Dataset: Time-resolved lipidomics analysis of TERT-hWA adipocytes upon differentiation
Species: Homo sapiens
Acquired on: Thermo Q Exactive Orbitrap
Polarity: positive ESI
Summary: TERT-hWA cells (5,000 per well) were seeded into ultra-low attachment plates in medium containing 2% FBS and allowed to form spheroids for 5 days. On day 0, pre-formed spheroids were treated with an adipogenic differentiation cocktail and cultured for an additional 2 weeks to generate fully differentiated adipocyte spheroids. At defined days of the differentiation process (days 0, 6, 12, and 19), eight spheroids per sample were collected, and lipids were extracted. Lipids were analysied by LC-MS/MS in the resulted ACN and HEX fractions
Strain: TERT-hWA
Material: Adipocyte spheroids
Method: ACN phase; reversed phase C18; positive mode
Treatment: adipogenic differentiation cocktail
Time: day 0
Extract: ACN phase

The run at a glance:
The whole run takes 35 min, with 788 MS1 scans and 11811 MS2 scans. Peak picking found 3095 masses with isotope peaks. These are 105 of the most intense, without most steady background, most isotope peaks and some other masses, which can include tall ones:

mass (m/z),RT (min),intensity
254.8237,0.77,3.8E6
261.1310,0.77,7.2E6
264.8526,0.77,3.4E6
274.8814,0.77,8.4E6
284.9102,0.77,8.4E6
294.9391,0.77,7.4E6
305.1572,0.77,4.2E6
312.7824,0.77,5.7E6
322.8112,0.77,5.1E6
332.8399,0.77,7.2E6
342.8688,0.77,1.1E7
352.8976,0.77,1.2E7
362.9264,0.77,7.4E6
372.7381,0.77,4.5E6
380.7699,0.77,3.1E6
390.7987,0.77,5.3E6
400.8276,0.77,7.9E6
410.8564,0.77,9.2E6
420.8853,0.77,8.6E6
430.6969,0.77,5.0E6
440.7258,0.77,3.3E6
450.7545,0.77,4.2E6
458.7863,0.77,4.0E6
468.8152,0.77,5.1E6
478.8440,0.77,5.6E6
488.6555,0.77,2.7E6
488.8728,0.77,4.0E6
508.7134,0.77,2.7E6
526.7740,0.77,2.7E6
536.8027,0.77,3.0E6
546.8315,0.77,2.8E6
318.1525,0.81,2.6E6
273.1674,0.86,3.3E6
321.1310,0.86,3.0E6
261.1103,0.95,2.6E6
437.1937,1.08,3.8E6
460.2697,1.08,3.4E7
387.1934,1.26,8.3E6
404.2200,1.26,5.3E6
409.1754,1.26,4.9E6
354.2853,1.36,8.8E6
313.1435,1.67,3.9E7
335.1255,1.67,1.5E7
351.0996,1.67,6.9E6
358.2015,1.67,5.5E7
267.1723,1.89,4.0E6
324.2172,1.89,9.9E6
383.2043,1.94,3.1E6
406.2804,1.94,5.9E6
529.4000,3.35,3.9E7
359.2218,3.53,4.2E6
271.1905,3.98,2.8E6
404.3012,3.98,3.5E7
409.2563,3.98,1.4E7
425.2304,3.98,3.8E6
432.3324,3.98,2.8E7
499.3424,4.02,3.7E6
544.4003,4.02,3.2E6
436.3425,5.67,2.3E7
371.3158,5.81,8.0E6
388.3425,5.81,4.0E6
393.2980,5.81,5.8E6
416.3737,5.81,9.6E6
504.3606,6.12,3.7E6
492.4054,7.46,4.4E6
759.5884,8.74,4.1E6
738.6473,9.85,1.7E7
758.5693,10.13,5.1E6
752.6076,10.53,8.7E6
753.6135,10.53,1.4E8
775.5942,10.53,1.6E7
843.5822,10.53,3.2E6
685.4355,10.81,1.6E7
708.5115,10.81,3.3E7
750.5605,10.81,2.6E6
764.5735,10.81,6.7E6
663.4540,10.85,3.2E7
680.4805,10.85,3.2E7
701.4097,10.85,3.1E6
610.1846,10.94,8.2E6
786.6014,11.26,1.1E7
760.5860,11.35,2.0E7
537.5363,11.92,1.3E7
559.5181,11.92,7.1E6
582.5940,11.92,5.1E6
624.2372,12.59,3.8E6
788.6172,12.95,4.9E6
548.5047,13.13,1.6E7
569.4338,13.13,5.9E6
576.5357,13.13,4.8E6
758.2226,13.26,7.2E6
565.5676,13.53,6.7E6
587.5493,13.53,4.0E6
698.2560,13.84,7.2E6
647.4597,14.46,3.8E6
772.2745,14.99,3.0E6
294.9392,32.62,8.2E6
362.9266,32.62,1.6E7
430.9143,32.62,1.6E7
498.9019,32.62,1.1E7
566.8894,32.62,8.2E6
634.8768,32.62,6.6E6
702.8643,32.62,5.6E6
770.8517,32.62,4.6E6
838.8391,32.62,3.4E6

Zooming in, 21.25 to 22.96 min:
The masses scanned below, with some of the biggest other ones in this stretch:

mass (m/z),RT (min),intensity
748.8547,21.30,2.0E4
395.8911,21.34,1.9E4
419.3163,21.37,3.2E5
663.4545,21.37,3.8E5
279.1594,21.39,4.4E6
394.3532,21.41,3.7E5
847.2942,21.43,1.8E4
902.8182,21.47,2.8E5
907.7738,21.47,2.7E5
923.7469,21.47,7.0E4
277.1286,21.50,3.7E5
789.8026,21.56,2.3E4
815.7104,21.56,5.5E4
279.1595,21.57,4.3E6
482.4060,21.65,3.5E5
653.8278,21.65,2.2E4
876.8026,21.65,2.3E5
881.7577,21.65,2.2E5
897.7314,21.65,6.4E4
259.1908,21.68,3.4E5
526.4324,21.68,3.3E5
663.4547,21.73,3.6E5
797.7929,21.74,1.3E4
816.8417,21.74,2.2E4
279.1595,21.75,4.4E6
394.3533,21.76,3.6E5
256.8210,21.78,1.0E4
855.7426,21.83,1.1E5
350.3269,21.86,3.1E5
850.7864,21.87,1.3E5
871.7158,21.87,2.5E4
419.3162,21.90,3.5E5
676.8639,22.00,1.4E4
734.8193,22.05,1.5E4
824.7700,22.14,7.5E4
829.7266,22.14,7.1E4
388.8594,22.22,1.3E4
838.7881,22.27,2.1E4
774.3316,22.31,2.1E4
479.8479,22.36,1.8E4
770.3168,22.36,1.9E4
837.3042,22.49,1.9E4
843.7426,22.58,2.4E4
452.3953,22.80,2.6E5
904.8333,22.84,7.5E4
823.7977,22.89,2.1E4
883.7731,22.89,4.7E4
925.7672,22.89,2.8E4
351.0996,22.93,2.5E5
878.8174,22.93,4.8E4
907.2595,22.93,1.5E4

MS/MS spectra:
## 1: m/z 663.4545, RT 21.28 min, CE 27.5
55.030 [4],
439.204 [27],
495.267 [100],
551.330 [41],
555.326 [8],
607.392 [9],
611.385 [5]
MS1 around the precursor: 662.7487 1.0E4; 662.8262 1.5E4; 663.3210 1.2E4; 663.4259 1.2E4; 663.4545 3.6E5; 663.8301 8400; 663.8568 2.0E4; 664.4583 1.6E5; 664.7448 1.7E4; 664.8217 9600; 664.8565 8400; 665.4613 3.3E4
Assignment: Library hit: Tris(2,4-di-tert-butylphenyl)phosphate; C42H63O4P; [M+H]+; CC(C)(C)c1cc(C(C)(C)C)ccc1OP(=O)(Oc1ccc(C(C)(C)C)cc1C(C)(C)C)Oc1ccc(C(C)(C)C)cc1C(C)(C)C.
Fragment ions:
- m/z 607.392 C38H56O4P+ loss of C4H8
- m/z 551.330 C34H48O4P+ loss of C8H16
- m/z 495.267 C30H40O4P+ loss of C12H24
- m/z 439.204 C26H32O4P+

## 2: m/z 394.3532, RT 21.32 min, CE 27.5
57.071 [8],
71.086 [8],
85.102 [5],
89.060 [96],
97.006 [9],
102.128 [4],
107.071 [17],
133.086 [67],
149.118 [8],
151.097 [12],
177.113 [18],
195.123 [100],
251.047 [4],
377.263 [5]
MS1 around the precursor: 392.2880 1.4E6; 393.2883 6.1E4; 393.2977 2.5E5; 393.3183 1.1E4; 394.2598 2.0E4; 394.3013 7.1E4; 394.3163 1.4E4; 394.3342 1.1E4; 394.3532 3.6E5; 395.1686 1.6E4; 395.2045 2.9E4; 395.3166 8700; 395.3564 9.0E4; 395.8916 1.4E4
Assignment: Ion C21H48NO5+, likely [M+NH4]+ of C21H44O5; structure open. Likely class: Organooxygen compounds.
Chance of each structure for C21H44O5 [M+NH4]+:
- 2-[2-[2-(2-tridecoxyethoxy)ethoxy]ethoxy]ethanol, CCCCCCCCCCCCCOCCOCCOCCOCCO (0.13)
- 2-[2-[2-(2-tridecan-7-yloxyethoxy)ethoxy]ethoxy]ethanol, CCCCCCC(CCCCCC)OCCOCCOCCOCCO (0.06)
- CCCCCCCCCCCC(C)OCCOCCOCCOCCO (in silico) (0.04)
- not listed (0.77)
Fragment ions:
- m/z 195.123 C8H19O5+ loss of C13H29N
- m/z 151.097 C6H15O4+
- m/z 149.118 C7H17O3+
- m/z 107.071 C4H11O3+
- m/z 85.102 C6H13+
- m/z 71.086 C5H11+
- m/z 57.071 C4H9+

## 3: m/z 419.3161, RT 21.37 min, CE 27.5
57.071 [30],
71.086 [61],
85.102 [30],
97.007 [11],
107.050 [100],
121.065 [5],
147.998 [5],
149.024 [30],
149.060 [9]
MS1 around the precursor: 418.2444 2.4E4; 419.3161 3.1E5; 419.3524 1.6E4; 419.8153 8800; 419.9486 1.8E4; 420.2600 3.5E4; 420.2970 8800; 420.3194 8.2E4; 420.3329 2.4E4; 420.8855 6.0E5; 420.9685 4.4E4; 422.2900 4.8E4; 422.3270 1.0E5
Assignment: Ion C26H43O4+, likely [M+H]+ of C26H42O4; structure open.
Fragment ions:
- m/z 149.060 C9H9O2+
- m/z 149.024 C8H5O3+
- m/z 121.065 C8H9O+
- m/z 107.050 C7H7O+
- m/z 85.102 C6H13+
- m/z 71.086 C5H11+
- m/z 57.071 C4H9+

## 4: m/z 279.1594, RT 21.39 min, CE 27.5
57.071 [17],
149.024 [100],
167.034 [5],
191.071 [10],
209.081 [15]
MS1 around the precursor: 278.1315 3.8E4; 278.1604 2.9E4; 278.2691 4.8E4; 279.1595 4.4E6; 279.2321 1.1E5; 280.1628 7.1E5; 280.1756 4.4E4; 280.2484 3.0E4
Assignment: Ion C16H23O4+, likely [M+H]+ of C16H22O4; structure open. Likely class: Benzene and substituted derivatives.
Chance of each structure for C16H22O4 [M+H]+:
- 2-O-pentan-2-yl 1-O-propyl benzene-1,2-dicarboxylate, CCCOC(=O)c1ccccc1C(=O)OC(C)CCC (0.06)
- Dibutyl phthalate, CCCCOC(=O)c1ccccc1C(=O)OCCCC (0.04)
- Diisobutyl phthalate, CC(C)COC(=O)c1ccccc1C(=O)OCC(C)C (0.03)
- not listed (0.87)
Fragment ions:
- m/z 209.081 C11H13O4+ loss of C5H10
- m/z 191.071 C11H11O3+ loss of C5H12O
- m/z 167.034 C8H7O4+ loss of C8H16
- m/z 149.024 C8H5O3+ loss of C8H18O
- m/z 57.071 C4H9+

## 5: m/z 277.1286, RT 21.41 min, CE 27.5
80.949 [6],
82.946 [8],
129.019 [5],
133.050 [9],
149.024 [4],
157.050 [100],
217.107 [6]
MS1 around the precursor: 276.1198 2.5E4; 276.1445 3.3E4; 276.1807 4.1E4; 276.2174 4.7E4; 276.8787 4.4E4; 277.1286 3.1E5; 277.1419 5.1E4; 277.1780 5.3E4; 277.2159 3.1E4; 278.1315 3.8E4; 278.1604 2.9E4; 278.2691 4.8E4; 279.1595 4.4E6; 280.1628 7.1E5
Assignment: C12H20O7, seen as [M+H]+. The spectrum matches Triethyl citrate, CCOC(=O)CC(O)(CC(=O)OCC)C(=O)OCC (MSI level 2).
Fragment ions:
- m/z 157.050 C7H9O4+ loss of C5H12O3
- m/z 133.050 C5H9O4+ loss of C7H12O3
- m/z 129.019 C5H5O4+ loss of C7H16O3

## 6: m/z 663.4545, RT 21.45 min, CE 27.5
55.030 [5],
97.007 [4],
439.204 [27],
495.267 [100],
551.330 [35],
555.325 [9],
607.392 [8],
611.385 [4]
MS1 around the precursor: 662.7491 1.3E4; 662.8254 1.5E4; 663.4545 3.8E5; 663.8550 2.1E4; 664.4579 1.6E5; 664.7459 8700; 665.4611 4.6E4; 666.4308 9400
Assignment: [M+H]+ of Tris(2,4-di-tert-butylphenyl)phosphate (C42H63O4P); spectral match. CC(C)(C)c1ccc(OP(=O)(Oc2ccc(C(C)(C)C)cc2C(C)(C)C)Oc2ccc(C(C)(C)C)cc2C(C)(C)C)c(C(C)(C)C)c1. (Organic acids and derivatives / Organic phosphoric acids and derivatives).
Fragment ions:
- m/z 607.392 C38H56O4P+ loss of C4H8
- m/z 551.330 C34H48O4P+ loss of C8H16
- m/z 495.267 C30H40O4P+ loss of C12H24
- m/z 439.204 C26H32O4P+

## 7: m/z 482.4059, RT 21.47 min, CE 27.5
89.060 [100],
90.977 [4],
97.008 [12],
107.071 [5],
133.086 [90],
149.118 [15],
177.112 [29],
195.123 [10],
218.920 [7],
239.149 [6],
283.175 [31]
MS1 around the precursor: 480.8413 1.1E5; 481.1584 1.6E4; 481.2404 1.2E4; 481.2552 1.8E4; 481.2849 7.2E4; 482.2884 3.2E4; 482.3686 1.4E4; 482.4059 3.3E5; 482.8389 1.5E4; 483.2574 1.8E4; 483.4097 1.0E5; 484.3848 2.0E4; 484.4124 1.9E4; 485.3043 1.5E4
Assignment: Ion C25H56NO7+, likely [M+NH4]+ of C25H52O7; structure open. Likely class: Organooxygen compounds.
Chance of each structure for C25H52O7 [M+NH4]+:
- CCCCCCCCCCCCCOCCOCCOCCOCCOCCOCCO (0.27)
- CCCCCCCCCCCC(C)OCCOCCOCCOCCOCCOCCO (in silico) (0.08)
- not listed (0.65)
Fragment ions:
- m/z 283.175 C12H27O7+ loss of C13H29N
- m/z 239.149 C10H23O6+
- m/z 195.123 C8H19O5+
- m/z 149.118 C7H17O3+
- m/z 107.071 C4H11O3+

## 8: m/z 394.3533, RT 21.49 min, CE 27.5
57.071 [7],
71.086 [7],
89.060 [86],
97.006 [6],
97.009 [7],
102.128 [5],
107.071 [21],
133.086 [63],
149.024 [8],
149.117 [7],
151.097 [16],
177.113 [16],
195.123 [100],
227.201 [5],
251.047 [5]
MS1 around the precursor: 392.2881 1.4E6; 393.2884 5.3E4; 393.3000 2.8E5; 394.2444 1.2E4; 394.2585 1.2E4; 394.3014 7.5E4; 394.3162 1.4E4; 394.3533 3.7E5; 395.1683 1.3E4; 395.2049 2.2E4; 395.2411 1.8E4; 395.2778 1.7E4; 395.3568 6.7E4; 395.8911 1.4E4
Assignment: Ion C21H48NO5+, likely [M+NH4]+ of C21H44O5; structure open. Likely class: Organooxygen compounds.
Chance of each structure for C21H44O5 [M+NH4]+:
- 2-[2-[2-(2-tridecoxyethoxy)ethoxy]ethoxy]ethanol, CCCCCCCCCCCCCOCCOCCOCCOCCO (0.13)
- 2-[2-[2-(2-tridecan-7-yloxyethoxy)ethoxy]ethoxy]ethanol, CCCCCCC(CCCCCC)OCCOCCOCCOCCO (0.06)
- CCCCCCCCCCCC(C)OCCOCCOCCOCCO (in silico) (0.04)
- not listed (0.77)
Fragment ions:
- m/z 195.123 C8H19O5+ loss of C13H29N
- m/z 151.097 C6H15O4+
- m/z 149.117 C7H17O3+
- m/z 107.071 C4H11O3+
- m/z 71.086 C5H11+
- m/z 57.071 C4H9+

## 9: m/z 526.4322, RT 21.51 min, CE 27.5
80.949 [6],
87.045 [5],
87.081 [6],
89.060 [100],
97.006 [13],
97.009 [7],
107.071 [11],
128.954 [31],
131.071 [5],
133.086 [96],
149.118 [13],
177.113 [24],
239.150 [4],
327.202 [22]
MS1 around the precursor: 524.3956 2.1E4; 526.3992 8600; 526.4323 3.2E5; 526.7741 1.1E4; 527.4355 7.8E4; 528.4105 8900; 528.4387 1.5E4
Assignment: Ion C27H60NO8+, likely [M+NH4]+ of C27H56O8; structure open. Likely class: Organooxygen compounds.
Chance of each structure for C27H56O8 [M+NH4]+:
- CCCCCCCCCCCCCOCCOCCOCCOCCOCCOCCOCCO (0.27)
- CC(C)CCCCCCCCCCOCCOCCOCCOCCOCCOCCOCCO (0.07)
- CCCCCCCCCCCC(C)OCCOCCOCCOCCOCCOCCOCCO (in silico) (0.04)
- not listed (0.62)
Fragment ions:
- m/z 327.202 C14H31O8+ loss of C13H29N
- m/z 239.150 C10H23O6+
- m/z 149.118 C7H17O3+
- m/z 131.071 C6H11O3+
- m/z 107.071 C4H11O3+
- m/z 87.081 C5H11O+
- m/z 87.045 C4H7O2+

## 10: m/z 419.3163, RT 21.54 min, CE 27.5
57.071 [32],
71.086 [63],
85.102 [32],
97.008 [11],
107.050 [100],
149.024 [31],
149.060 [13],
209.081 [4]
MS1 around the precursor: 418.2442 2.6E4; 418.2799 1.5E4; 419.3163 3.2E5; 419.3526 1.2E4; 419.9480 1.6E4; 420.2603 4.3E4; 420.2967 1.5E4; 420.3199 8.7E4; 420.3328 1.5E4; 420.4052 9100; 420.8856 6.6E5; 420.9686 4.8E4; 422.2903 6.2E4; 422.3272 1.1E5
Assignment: Ion C26H43O4+, likely [M+H]+ of C26H42O4; structure open.
Fragment ions:
- m/z 209.081 C11H13O4+
- m/z 149.060 C9H9O2+
- m/z 149.024 C8H5O3+
- m/z 107.050 C7H7O+
- m/z 85.102 C6H13+
- m/z 71.086 C5H11+
- m/z 57.071 C4H9+

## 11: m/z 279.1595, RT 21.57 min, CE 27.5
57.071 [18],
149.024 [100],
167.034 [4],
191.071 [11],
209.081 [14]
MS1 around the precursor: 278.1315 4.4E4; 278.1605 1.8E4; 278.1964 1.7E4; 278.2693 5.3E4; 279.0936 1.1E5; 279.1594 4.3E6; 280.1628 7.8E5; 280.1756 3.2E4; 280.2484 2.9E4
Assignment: Ion C16H23O4+, likely [M+H]+ of C16H22O4; structure open.
Chance of each structure for C16H22O4 [M+H]+:
- 2-O-pentan-2-yl 1-O-propyl benzene-1,2-dicarboxylate, CCCOC(=O)c1ccccc1C(=O)OC(C)CCC (0.06)
- Dibutyl phthalate, CCCCOC(=O)c1ccccc1C(=O)OCCCC (0.04)
- Diisobutyl phthalate, CC(C)COC(=O)c1ccccc1C(=O)OCC(C)C (0.03)
- not listed (0.87)
Fragment ions:
- m/z 209.081 C11H13O4+ loss of C5H10
- m/z 191.071 C11H11O3+ loss of C5H12O
- m/z 167.034 C8H7O4+ loss of C8H16
- m/z 149.024 C8H5O3+ loss of C8H18O
- m/z 57.071 C4H9+

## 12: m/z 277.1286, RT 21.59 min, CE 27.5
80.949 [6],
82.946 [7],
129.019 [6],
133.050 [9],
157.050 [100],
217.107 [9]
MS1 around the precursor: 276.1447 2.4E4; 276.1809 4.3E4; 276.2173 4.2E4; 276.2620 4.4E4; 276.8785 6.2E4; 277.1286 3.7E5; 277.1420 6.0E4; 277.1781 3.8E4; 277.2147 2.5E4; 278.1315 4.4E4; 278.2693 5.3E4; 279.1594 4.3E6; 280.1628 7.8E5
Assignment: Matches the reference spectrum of Triethyl citrate. Formula C12H20O7, ion [M+H]+, structure CCOC(=O)CC(O)(CC(=O)OCC)C(=O)OCC. (Organic acids and derivatives > Carboxylic acids and derivatives).
Fragment ions:
- m/z 157.050 C7H9O4+ loss of C5H12O3
- m/z 133.050 C5H9O4+ loss of C7H12O3
- m/z 129.019 C5H5O4+ loss of C7H16O3

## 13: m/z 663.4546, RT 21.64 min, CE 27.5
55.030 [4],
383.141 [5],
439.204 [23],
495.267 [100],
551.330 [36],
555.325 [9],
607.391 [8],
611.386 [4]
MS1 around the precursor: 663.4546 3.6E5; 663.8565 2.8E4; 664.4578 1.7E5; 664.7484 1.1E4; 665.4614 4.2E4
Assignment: Tris(2,4-di-tert-butylphenyl)phosphate, C42H63O4P, [M+H]+, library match (level 2). SMILES CC(C)(C)c1ccc(OP(=O)(Oc2ccc(C(C)(C)C)cc2C(C)(C)C)Oc2ccc(C(C)(C)C)cc2C(C)(C)C)c(C(C)(C)C)c1.
Fragment ions:
- m/z 607.391 C38H56O4P+ loss of C4H8
- m/z 551.330 C34H48O4P+ loss of C8H16
- m/z 495.267 C30H40O4P+ loss of C12H24
- m/z 439.204 C26H32O4P+
- m/z 383.141 C22H24O4P+

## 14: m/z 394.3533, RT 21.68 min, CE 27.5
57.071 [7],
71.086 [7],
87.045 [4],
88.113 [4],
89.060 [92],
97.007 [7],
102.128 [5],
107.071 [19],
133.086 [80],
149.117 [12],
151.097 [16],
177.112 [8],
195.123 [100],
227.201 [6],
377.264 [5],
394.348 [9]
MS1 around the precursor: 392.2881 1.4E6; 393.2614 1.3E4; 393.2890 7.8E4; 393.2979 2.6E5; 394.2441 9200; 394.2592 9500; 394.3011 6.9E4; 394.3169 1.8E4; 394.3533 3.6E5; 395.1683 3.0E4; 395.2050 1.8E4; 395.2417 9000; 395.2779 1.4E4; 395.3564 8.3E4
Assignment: Ion C21H48NO5+, likely [M+NH4]+ of C21H44O5; structure open. Likely class: Organooxygen compounds.
Chance of each structure for C21H44O5 [M+NH4]+:
- 2-[2-[2-(2-tridecoxyethoxy)ethoxy]ethoxy]ethanol, CCCCCCCCCCCCCOCCOCCOCCOCCO (0.13)
- 2-[2-[2-(2-tridecan-7-yloxyethoxy)ethoxy]ethoxy]ethanol, CCCCCCC(CCCCCC)OCCOCCOCCOCCO (0.06)
- CCCCCCCCCCCC(C)OCCOCCOCCOCCO (in silico) (0.04)
- not listed (0.77)
Fragment ions:
- m/z 195.123 C8H19O5+ loss of C13H29N
- m/z 151.097 C6H15O4+
- m/z 149.117 C7H17O3+
- m/z 107.071 C4H11O3+
- m/z 87.045 C4H7O2+
- m/z 71.086 C5H11+
- m/z 57.071 C4H9+

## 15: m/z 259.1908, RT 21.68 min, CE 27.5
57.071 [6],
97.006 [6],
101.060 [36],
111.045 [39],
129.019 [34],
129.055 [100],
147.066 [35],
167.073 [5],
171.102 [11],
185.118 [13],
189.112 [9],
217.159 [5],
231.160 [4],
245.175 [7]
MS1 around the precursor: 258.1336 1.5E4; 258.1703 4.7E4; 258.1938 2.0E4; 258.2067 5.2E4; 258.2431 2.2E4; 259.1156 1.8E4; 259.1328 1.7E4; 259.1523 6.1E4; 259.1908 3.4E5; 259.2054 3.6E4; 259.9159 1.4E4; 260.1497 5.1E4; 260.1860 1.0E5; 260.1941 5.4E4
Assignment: Composition C14H27O4+; not identified further.
Fragment ions:
- m/z 245.175 C13H25O4+ loss of CH2
- m/z 231.160 C12H23O4+ loss of C2H4
- m/z 189.112 C9H17O4+ loss of C5H10
- m/z 185.118 C10H17O3+ loss of C4H10O
- m/z 171.102 C9H15O3+ loss of C5H12O
- m/z 147.066 C6H11O4+ loss of C8H16
- m/z 129.055 C6H9O3+ loss of C8H18O
- m/z 111.045 C6H7O2+
- m/z 101.060 C5H9O2+ loss of C9H18O2
- m/z 57.071 C4H9+

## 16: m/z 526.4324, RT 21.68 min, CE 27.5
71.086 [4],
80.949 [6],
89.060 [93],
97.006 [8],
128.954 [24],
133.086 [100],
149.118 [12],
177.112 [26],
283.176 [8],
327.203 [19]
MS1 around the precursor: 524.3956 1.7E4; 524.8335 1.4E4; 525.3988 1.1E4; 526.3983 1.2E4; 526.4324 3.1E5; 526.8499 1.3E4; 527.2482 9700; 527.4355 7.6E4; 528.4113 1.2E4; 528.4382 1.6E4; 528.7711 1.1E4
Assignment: Ion C27H60NO8+, likely [M+NH4]+ of C27H56O8; structure open. Likely class: Organooxygen compounds.
Chance of each structure for C27H56O8 [M+NH4]+:
- CCCCCCCCCCCCCOCCOCCOCCOCCOCCOCCOCCO (0.27)
- CC(C)CCCCCCCCCCOCCOCCOCCOCCOCCOCCOCCO (0.07)
- CCCCCCCCCCCC(C)OCCOCCOCCOCCOCCOCCOCCO (in silico) (0.04)
- not listed (0.62)
Fragment ions:
- m/z 327.203 C14H31O8+ loss of C13H29N
- m/z 283.176 C12H27O7+
- m/z 149.118 C7H17O3+
- m/z 71.086 C5H11+

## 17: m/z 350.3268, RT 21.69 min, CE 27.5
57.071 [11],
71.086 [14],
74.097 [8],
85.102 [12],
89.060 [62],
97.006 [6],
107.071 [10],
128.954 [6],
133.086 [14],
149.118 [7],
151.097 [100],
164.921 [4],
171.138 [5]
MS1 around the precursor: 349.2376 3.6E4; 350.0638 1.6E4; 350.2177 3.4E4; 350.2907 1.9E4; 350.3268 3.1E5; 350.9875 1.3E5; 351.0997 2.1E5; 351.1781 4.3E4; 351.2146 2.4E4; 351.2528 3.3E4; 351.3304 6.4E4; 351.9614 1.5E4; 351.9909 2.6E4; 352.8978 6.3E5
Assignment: Ion C19H44NO4+, likely [M+NH4]+ of C19H40O4; structure open. Likely class: Organooxygen compounds.
Chance of each structure for C19H40O4 [M+NH4]+:
- 2-[2-(2-tridecoxyethoxy)ethoxy]ethanol, CCCCCCCCCCCCCOCCOCCOCCO (0.50)
- 2-[2-(2-tridecan-2-yloxyethoxy)ethoxy]ethanol, CCCCCCCCCCCC(C)OCCOCCOCCO (0.07)
- 2-[2-[2-(11-methyldodecoxy)ethoxy]ethoxy]ethanol, CC(C)CCCCCCCCCCOCCOCCOCCO (0.03)
- not listed (0.40)
Fragment ions:
- m/z 171.138 C10H19O2+
- m/z 151.097 C6H15O4+ loss of C13H29N
- m/z 149.118 C7H17O3+
- m/z 107.071 C4H11O3+
- m/z 85.102 C6H13+
- m/z 71.086 C5H11+
- m/z 57.071 C4H9+

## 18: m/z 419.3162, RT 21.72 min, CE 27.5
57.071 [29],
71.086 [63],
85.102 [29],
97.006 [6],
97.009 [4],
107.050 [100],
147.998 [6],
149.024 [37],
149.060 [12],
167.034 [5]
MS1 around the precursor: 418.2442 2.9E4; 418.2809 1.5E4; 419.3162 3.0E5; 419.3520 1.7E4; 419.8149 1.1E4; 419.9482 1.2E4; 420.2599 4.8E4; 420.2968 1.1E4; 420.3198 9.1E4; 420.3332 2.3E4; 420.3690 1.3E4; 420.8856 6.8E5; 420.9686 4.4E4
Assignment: Ion C26H43O4+, likely [M+H]+ of C26H42O4; structure open.
Fragment ions:
- m/z 167.034 C8H7O4+
- m/z 149.060 C9H9O2+
- m/z 149.024 C8H5O3+
- m/z 107.050 C7H7O+
- m/z 85.102 C6H13+
- m/z 71.086 C5H11+
- m/z 57.071 C4H9+

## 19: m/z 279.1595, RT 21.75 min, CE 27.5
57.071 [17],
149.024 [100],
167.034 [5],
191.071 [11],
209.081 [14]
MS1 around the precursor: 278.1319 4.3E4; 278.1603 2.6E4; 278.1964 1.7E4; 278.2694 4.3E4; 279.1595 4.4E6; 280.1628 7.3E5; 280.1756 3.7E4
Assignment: Ion C16H23O4+, likely [M+H]+ of C16H22O4; structure open.
Chance of each structure for C16H22O4 [M+H]+:
- 2-O-pentan-2-yl 1-O-propyl benzene-1,2-dicarboxylate, CCCOC(=O)c1ccccc1C(=O)OC(C)CCC (0.06)
- Dibutyl phthalate, CCCCOC(=O)c1ccccc1C(=O)OCCCC (0.04)
- Diisobutyl phthalate, CC(C)COC(=O)c1ccccc1C(=O)OCC(C)C (0.03)
- not listed (0.87)
Fragment ions:
- m/z 209.081 C11H13O4+ loss of C5H10
- m/z 191.071 C11H11O3+ loss of C5H12O
- m/z 167.034 C8H7O4+ loss of C8H16
- m/z 149.024 C8H5O3+ loss of C8H18O
- m/z 57.071 C4H9+

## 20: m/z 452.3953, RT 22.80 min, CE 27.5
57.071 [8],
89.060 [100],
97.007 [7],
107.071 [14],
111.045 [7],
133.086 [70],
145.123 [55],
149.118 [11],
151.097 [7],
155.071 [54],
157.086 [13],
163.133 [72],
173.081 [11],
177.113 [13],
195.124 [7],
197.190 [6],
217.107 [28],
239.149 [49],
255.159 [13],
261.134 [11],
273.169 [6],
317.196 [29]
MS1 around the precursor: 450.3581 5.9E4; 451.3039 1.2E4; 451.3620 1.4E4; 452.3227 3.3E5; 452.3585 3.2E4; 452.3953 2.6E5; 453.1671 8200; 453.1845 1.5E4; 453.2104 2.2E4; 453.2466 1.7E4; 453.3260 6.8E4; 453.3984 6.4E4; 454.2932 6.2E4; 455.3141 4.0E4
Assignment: Ion C24H54NO6+, likely [M+NH4]+ of C24H50O6; structure open. The spectrum may be mixed.
Chance of each structure for C24H50O6 [M+NH4]+:
- CCCCCCCCCCCCCCOCCOCCOCCOCCOCCO (0.15)
- CCCCCCCCCCOCCOCCOCCOCCOCCOCCCC (0.09)
- not listed (0.76)
Fragment ions:
- m/z 239.149 C10H23O6+
- m/z 197.190 C13H25O+
- m/z 195.124 C8H19O5+
- m/z 173.081 C8H13O4+
- m/z 163.133 C8H19O3+
- m/z 157.086 C8H13O3+
- m/z 155.071 C8H11O3+
- m/z 151.097 C6H15O4+
- m/z 149.118 C7H17O3+
- m/z 145.123 C8H17O2+
- m/z 111.045 C6H7O2+
- m/z 107.071 C4H11O3+
- m/z 57.071 C4H9+

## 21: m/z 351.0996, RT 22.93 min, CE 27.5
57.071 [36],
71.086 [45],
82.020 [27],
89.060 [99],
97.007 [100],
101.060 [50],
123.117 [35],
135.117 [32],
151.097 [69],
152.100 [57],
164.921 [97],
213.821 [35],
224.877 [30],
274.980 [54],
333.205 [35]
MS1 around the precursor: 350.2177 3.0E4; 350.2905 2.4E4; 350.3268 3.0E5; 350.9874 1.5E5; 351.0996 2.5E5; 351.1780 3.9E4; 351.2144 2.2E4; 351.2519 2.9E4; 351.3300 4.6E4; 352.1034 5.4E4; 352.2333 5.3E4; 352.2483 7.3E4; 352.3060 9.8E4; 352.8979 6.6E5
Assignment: Composition C19H20KO4+; not identified further. This ion alone may not settle the call. The spectrum may be mixed.

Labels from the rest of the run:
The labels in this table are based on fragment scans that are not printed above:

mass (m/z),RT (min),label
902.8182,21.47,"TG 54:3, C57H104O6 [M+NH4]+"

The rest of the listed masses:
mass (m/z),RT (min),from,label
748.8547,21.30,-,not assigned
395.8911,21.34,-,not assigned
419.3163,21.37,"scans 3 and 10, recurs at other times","probably C26H42O4 [M+H]+ (perhaps background, or a peak's tail)"
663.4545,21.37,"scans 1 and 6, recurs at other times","putatively Tris(2,4-di-tert-butylphenyl)phosphate, C42H63O4P [M+H]+, usually a lab contaminant (perhaps background, or a peak's tail)"
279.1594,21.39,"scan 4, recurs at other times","probably C16H22O4 [M+H]+ (perhaps background, or a peak's tail)"
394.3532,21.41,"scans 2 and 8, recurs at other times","probably C21H44O5 [M+NH4]+ (perhaps background, or a peak's tail)"
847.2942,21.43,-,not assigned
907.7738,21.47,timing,probably [M+Na]+ of the molecule that gives 902.8182 (TG 54:3)
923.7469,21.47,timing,probably [M+K]+ of the molecule that gives 902.8182 (TG 54:3)
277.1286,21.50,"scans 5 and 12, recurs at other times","putatively Triethyl citrate, C12H20O7 [M+H]+, usually a lab contaminant (perhaps background, or a peak's tail)"
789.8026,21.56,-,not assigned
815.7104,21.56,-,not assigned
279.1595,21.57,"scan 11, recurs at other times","probably C16H22O4 [M+H]+ (perhaps background, or a peak's tail)"
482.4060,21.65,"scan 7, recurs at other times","probably C25H52O7 [M+NH4]+ (perhaps background, or a peak's tail)"
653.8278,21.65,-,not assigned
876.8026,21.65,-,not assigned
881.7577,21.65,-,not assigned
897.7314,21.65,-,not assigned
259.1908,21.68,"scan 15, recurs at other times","C14H27O4+ (perhaps background, or a peak's tail)"
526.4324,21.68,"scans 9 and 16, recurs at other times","probably C27H56O8 [M+NH4]+ (perhaps background, or a peak's tail)"
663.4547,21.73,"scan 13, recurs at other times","putatively Tris(2,4-di-tert-butylphenyl)phosphate, C42H63O4P [M+H]+, usually a lab contaminant (perhaps background, or a peak's tail)"
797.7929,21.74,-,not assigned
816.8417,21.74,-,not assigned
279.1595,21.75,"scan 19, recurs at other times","probably C16H22O4 [M+H]+ (perhaps background, or a peak's tail)"
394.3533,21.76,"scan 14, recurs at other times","probably C21H44O5 [M+NH4]+ (perhaps background, or a peak's tail)"
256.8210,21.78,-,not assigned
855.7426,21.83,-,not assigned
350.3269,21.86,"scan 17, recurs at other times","probably C19H40O4 [M+NH4]+ (perhaps background, or a peak's tail)"
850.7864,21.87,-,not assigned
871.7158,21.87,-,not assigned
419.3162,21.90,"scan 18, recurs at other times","probably C26H42O4 [M+H]+ (perhaps background, or a peak's tail)"
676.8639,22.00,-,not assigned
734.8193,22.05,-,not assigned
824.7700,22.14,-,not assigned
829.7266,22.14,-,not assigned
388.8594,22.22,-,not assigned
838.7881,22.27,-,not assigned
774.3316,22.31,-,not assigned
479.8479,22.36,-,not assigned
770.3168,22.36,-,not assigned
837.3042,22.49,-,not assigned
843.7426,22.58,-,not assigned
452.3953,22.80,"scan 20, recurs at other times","probably C24H50O6 [M+NH4]+ (the spectrum may be mixed) (perhaps background, or a peak's tail)"
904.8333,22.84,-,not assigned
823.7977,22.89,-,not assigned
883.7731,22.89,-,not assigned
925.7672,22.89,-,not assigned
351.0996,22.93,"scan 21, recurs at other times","probably C19H20KO4+ (the spectrum may be mixed) (perhaps background, or a peak's tail)"
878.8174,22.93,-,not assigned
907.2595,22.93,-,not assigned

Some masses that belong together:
- At 21.47 min, 3 masses probably come from one molecule, TG 54:3 (C57H104O6): 902.8182 [M+NH4]+, 907.7738 [M+Na]+ and 923.7469 [M+K]+.